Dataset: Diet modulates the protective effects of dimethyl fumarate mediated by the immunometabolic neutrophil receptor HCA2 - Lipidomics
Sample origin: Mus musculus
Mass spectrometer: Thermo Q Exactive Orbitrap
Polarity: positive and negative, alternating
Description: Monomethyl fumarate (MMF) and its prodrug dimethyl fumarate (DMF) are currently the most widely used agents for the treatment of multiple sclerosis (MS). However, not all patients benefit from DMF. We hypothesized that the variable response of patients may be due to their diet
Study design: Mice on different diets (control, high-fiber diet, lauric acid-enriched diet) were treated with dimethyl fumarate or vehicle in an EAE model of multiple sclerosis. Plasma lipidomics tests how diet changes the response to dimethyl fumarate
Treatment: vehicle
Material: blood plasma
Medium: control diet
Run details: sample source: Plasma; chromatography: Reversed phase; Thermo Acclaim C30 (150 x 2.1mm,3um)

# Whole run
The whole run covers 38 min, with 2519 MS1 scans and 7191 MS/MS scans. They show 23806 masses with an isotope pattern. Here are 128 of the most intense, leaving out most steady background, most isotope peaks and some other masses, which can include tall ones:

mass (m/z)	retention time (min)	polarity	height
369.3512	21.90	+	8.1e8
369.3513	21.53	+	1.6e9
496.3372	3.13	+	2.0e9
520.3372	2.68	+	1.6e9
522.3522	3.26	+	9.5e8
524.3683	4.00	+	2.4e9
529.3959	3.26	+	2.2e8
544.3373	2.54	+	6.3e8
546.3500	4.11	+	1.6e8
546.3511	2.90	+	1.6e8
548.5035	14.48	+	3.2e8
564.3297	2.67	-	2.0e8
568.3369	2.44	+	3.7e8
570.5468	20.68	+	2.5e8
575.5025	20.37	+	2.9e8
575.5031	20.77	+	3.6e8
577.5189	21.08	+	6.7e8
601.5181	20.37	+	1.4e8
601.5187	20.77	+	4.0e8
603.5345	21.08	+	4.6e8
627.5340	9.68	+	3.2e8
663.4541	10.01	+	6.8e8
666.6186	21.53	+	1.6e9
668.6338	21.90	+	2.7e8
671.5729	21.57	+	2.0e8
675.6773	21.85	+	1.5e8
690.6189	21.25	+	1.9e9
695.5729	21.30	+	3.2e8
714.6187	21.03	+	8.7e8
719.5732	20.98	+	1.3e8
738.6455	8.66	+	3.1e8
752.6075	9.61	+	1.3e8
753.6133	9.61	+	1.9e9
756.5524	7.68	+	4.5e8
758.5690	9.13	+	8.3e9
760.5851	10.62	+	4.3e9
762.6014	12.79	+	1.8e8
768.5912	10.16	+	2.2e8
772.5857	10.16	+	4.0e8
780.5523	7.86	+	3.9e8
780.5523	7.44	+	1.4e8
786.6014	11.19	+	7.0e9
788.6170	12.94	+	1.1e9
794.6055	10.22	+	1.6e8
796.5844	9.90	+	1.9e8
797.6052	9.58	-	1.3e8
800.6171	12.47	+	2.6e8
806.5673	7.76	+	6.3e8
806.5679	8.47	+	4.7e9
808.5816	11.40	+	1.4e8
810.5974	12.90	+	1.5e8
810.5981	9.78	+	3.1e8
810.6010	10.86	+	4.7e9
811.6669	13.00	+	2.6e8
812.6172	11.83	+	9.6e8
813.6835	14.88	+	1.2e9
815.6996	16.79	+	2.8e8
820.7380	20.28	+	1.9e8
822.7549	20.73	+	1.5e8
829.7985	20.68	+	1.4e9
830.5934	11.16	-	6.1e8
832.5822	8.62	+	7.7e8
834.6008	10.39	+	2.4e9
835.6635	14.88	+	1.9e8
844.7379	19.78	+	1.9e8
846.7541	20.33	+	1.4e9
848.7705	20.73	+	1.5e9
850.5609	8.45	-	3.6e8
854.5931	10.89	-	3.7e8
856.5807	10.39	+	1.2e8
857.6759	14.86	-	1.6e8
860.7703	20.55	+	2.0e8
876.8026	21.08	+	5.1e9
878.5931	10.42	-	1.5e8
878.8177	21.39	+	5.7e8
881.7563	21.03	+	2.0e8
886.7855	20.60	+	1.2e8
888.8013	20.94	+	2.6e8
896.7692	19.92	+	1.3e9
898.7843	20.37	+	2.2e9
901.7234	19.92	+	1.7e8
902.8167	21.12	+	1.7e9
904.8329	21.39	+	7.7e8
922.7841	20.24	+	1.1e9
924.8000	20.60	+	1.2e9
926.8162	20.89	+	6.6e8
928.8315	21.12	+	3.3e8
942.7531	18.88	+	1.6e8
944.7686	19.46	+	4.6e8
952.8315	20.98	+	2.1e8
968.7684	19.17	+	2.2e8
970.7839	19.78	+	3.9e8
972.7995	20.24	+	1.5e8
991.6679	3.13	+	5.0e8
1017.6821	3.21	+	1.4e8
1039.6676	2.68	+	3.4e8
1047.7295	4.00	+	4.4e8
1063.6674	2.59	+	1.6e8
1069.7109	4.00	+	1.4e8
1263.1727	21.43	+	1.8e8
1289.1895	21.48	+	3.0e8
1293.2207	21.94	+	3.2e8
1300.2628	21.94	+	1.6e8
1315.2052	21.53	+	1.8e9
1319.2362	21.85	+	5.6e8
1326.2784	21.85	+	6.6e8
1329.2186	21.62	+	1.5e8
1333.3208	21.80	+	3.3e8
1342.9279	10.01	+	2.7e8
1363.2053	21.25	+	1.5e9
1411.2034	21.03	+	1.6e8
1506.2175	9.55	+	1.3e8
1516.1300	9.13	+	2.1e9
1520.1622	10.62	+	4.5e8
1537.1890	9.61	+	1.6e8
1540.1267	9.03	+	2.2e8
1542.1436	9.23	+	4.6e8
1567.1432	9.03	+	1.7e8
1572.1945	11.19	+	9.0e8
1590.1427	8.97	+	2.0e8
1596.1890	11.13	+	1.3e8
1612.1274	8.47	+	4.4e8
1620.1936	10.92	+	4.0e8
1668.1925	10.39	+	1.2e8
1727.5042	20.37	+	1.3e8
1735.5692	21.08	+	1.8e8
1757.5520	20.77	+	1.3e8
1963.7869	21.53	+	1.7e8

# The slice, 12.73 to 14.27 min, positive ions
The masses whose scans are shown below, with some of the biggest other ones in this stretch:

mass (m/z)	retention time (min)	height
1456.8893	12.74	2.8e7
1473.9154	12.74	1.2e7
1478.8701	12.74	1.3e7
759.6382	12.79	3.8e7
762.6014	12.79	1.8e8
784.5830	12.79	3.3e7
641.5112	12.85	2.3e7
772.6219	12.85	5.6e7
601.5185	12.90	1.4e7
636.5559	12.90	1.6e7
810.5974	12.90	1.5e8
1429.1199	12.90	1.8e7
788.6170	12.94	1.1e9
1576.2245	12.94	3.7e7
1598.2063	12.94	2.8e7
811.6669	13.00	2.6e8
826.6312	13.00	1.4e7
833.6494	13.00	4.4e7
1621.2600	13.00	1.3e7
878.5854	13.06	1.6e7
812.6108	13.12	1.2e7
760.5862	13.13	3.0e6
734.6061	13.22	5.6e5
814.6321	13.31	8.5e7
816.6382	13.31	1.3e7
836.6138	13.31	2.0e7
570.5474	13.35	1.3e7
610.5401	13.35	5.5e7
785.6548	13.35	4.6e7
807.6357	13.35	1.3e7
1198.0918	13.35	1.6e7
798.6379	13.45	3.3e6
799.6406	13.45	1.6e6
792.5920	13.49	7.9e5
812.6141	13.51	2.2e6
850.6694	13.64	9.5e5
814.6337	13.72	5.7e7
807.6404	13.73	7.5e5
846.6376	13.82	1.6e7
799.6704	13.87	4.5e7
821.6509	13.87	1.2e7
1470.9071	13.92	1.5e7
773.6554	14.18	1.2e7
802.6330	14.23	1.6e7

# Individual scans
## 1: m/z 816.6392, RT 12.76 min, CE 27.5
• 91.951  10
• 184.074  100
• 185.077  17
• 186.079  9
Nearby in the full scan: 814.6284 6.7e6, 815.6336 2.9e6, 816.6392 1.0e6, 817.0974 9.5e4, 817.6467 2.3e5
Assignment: [M+H]+ of PC 38:2, C46H88NO8P. What was isolated is the M+2 isotope of that ion. (p = 0.90)

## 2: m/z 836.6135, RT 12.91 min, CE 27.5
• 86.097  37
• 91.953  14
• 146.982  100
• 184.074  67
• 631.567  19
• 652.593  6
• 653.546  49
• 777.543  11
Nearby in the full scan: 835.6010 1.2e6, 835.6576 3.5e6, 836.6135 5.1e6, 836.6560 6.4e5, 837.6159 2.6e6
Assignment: C46H88NNaO8P+; most likely C46H88NO8P as [M+Na]+. No structure assigned. (p = 0.84). Class: Glycerophospholipids.
Assigned peaks:
  777.543 C43H79NaO8P+ (loss of C3H9N)
  146.982 C2H5NaO4P+
  86.097 C5H12N+

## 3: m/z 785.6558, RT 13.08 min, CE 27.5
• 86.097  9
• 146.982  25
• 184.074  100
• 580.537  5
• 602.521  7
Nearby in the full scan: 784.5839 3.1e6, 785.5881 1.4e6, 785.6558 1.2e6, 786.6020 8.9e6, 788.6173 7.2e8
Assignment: [M+H]+ of SM 40:2;O2, C45H89N2O6P. (p = 0.93).
Assigned peaks:
  184.074 C5H15NO4P+
  86.097 C5H12N+

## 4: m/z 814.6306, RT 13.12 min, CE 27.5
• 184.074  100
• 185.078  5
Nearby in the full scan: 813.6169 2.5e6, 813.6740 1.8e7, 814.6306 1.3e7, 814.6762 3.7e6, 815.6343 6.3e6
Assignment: This mass peaks at the same time as that of scan 2, and together they fit one molecule, C46H88NO8P, as [M+Na]+ there and [M+H]+ here. phosphatidylcholine; PC 38:2; C46H88NO8P; [M+H]+.
Assigned peaks:
  184.074 C5H15NO4P+

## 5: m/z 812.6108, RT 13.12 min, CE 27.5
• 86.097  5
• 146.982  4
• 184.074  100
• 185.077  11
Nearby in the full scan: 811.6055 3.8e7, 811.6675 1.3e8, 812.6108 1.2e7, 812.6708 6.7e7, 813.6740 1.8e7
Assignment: [M+H]+ of PC 38:3, C46H86NO8P. (p = 0.95).
Assigned peaks:
  184.074 C5H15NO4P+
  86.097 C5H12N+

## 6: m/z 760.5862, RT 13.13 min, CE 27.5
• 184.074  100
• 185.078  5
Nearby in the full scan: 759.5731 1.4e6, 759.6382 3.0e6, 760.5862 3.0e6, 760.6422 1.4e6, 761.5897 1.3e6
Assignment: [M+H]+ of PC 34:1, C42H82NO8P. (p = 0.93).
Assigned peaks:
  184.074 C5H15NO4P+

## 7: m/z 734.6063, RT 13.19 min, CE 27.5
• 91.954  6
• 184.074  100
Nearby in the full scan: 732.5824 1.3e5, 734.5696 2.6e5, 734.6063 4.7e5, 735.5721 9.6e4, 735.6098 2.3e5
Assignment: Lipid: PC O-33:0 (C41H84NO7P, [M+H]+).
Assigned peaks:
  184.074 C5H15NO4P+

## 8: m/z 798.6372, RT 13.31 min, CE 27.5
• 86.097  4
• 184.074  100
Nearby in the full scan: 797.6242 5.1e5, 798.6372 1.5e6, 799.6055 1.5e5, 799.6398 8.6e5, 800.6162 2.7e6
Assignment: ether phosphatidylcholine; PC O-38:3; C46H88NO7P; [M+H]+. Only the total of carbons and double bonds is known.
Assigned peaks:
  184.074 C5H15NO4P+
  86.097 C5H12N+

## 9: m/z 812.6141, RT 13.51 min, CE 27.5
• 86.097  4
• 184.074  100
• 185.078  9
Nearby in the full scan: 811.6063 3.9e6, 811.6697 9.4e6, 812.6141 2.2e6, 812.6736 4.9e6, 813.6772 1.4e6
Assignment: C46H87NO8P+; most likely C46H86NO8P as [M+H]+. No structure assigned. (p = 0.89) Class: Glycerophospholipids. The spectrum may be mixed.
Assigned peaks:
  184.074 C5H15NO4P+
  86.097 C5H12N+

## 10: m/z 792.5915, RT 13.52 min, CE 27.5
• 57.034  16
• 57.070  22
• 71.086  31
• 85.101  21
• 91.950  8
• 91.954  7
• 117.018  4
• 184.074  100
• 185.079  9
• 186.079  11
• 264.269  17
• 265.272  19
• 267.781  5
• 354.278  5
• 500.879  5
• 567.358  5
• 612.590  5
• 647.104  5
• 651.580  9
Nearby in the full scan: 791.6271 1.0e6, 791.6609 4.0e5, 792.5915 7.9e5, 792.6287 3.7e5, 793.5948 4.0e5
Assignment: Tentative composition C46H83NO7P+. This scan alone may not settle the call. (p = 0.73).
Assigned peaks:
  264.269 C18H34N+
  184.074 C5H15NO4P+
  117.018 C4H5O4+
  85.101 C6H13+
  71.086 C5H11+
  57.070 C4H9+
  57.034 C3H5O+

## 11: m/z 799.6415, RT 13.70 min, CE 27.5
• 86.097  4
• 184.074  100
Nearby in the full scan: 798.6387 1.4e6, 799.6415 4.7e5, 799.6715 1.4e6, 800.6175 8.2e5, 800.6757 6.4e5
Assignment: [M+H]+ of PC O-38:3, C46H88NO7P. What was isolated is the M+1 isotope of that ion. (p = 0.93) The spectrum may be mixed.

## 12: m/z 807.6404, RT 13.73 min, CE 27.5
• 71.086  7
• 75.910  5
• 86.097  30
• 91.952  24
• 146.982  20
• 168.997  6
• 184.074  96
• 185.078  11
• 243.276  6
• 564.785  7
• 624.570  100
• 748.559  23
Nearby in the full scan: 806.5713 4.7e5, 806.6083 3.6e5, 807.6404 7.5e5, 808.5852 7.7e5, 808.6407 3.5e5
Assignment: Composition C45H89N2NaO6P+; not identified further. (p = 0.97). Class: Sphingolipids.
Assigned peaks:
  748.559 C42H80NNaO6P+ (loss of C3H9N)
  146.982 C2H5NaO4P+
  86.097 C5H12N+
  71.086 C5H11+

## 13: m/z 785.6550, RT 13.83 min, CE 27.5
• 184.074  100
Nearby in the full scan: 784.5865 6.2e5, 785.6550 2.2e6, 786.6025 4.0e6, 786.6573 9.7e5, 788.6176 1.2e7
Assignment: [M+H]+ of SM 40:2;O2, C45H89N2O6P (rule-based lipid annotation).
Assigned peaks:
  184.074 C5H15NO4P+

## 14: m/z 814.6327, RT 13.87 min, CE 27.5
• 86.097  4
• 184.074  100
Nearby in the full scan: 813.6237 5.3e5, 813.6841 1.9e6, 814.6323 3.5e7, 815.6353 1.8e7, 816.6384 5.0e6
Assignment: C46H89NO8P+; most likely C46H88NO8P as [M+H]+. No structure assigned. (p = 0.92). Class: Glycerophospholipids.
Assigned peaks:
  184.074 C5H15NO4P+
  86.097 C5H12N+

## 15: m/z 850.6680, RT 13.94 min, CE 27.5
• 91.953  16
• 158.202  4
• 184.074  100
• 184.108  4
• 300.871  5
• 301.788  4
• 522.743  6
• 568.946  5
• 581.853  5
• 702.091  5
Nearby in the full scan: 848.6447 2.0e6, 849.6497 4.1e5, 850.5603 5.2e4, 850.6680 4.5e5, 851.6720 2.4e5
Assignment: [M+H]+ of PC O-42:5, C50H92NO7P (rule-based lipid annotation). Sum composition; the individual chains are not resolved.
Assigned peaks:
  184.074 C5H15NO4P+

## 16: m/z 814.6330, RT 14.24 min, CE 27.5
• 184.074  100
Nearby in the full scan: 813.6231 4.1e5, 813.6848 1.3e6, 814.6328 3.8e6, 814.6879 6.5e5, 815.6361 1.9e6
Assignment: C46H89NO8P+; most likely C46H88NO8P as [M+H]+. No structure assigned. (p = 1.00). Class: Glycerophospholipids.
Assigned peaks:
  184.074 C5H15NO4P+

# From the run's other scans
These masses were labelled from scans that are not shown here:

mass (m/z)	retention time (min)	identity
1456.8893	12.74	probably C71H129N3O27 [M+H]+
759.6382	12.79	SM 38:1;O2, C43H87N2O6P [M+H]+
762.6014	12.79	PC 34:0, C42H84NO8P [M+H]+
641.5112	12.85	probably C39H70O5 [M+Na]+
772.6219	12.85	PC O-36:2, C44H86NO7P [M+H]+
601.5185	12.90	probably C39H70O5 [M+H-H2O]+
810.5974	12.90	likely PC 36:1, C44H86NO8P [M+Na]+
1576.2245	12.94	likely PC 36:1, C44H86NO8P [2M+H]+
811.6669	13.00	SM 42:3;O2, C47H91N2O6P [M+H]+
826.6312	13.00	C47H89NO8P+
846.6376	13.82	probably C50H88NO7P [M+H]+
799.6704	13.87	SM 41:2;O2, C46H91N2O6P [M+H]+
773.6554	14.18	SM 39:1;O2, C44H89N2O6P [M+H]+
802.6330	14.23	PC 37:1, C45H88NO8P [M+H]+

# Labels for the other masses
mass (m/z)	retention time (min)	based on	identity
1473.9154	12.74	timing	probably [M+NH4]+ of the molecule that gives 1456.8893 (C71H129N3O27)
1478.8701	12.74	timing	probably [M+Na]+ of the molecule that gives 1456.8893 (C71H129N3O27)
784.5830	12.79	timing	probably [M+Na]+ of the molecule that gives 762.6014 (PC 34:0)
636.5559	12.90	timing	probably [M+NH4]+ of the molecule that gives 641.5112 (C39H70O5)
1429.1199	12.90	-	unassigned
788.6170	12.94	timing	probably [M+H]+ of the molecule that gives 810.5974 (likely PC 36:1)
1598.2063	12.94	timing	probably [2M+Na]+ of the molecule that gives 810.5974 (likely PC 36:1)
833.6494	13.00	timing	probably [M+Na]+ of the molecule that gives 811.6669 (SM 42:3;O2)
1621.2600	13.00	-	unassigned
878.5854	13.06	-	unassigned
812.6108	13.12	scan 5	PC 38:3, C46H86NO8P [M+H]+
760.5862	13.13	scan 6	PC 34:1, C42H82NO8P [M+H]+
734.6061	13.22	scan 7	PC O-33:0, C41H84NO7P [M+H]+
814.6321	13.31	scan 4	PC 38:2, C46H88NO8P [M+H]+
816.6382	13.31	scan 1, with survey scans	probably an isotope peak of 814.6321
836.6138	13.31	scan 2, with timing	probably [M+Na]+ of the molecule that gives 814.6321 (PC 38:2)
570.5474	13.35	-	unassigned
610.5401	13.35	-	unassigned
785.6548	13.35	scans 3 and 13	SM 40:2;O2, C45H89N2O6P [M+H]+
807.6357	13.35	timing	probably [M+Na]+ of the molecule that gives 785.6548 (SM 40:2;O2)
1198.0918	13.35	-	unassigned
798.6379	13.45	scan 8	PC O-38:3, C46H88NO7P [M+H]+
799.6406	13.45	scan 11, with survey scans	probably an isotope peak of 798.6379
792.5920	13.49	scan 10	tentatively C46H83NO7P+
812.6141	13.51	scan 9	probably C46H86NO8P [M+H]+ (the spectrum may be mixed)
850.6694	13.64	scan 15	PC O-42:5, C50H92NO7P [M+H]+
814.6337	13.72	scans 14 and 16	probably C46H88NO8P [M+H]+
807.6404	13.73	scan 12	C45H89N2NaO6P+
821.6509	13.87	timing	probably [M+Na]+ of the molecule that gives 799.6704 (SM 41:2;O2)
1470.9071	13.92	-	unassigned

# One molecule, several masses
- At 12.74 min, 3 masses probably come from one molecule, C71H129N3O27: 1456.8893 [M+H]+, 1478.8701 [M+Na]+ and 1473.9154 [M+NH4]+.
- At 12.79 min, 2 masses probably come from one molecule, PC 34:0 (C42H84NO8P): 762.6014 [M+H]+ and 784.5830 [M+Na]+.
- At 12.85 min, 2 masses probably come from one molecule, C39H70O5: 641.5112 [M+Na]+ and 636.5559 [M+NH4]+.
- At 12.90 min, 3 masses probably come from one molecule, likely PC 36:1 (C44H86NO8P): 810.5974 [M+Na]+, 788.6170 [M+H]+ and 1598.2063 [2M+Na]+.
- At 13.00 min, 2 masses probably come from one molecule, SM 42:3;O2 (C47H91N2O6P): 811.6669 [M+H]+ and 833.6494 [M+Na]+.
- At 13.31 min, 2 masses probably come from one molecule, PC 38:2 (C46H88NO8P): 814.6321 [M+H]+ and 836.6138 [M+Na]+.
- At 13.35 min, 2 masses probably come from one molecule, SM 40:2;O2 (C45H89N2O6P): 785.6548 [M+H]+ and 807.6357 [M+Na]+.
- At 13.87 min, 2 masses probably come from one molecule, SM 41:2;O2 (C46H91N2O6P): 799.6704 [M+H]+ and 821.6509 [M+Na]+.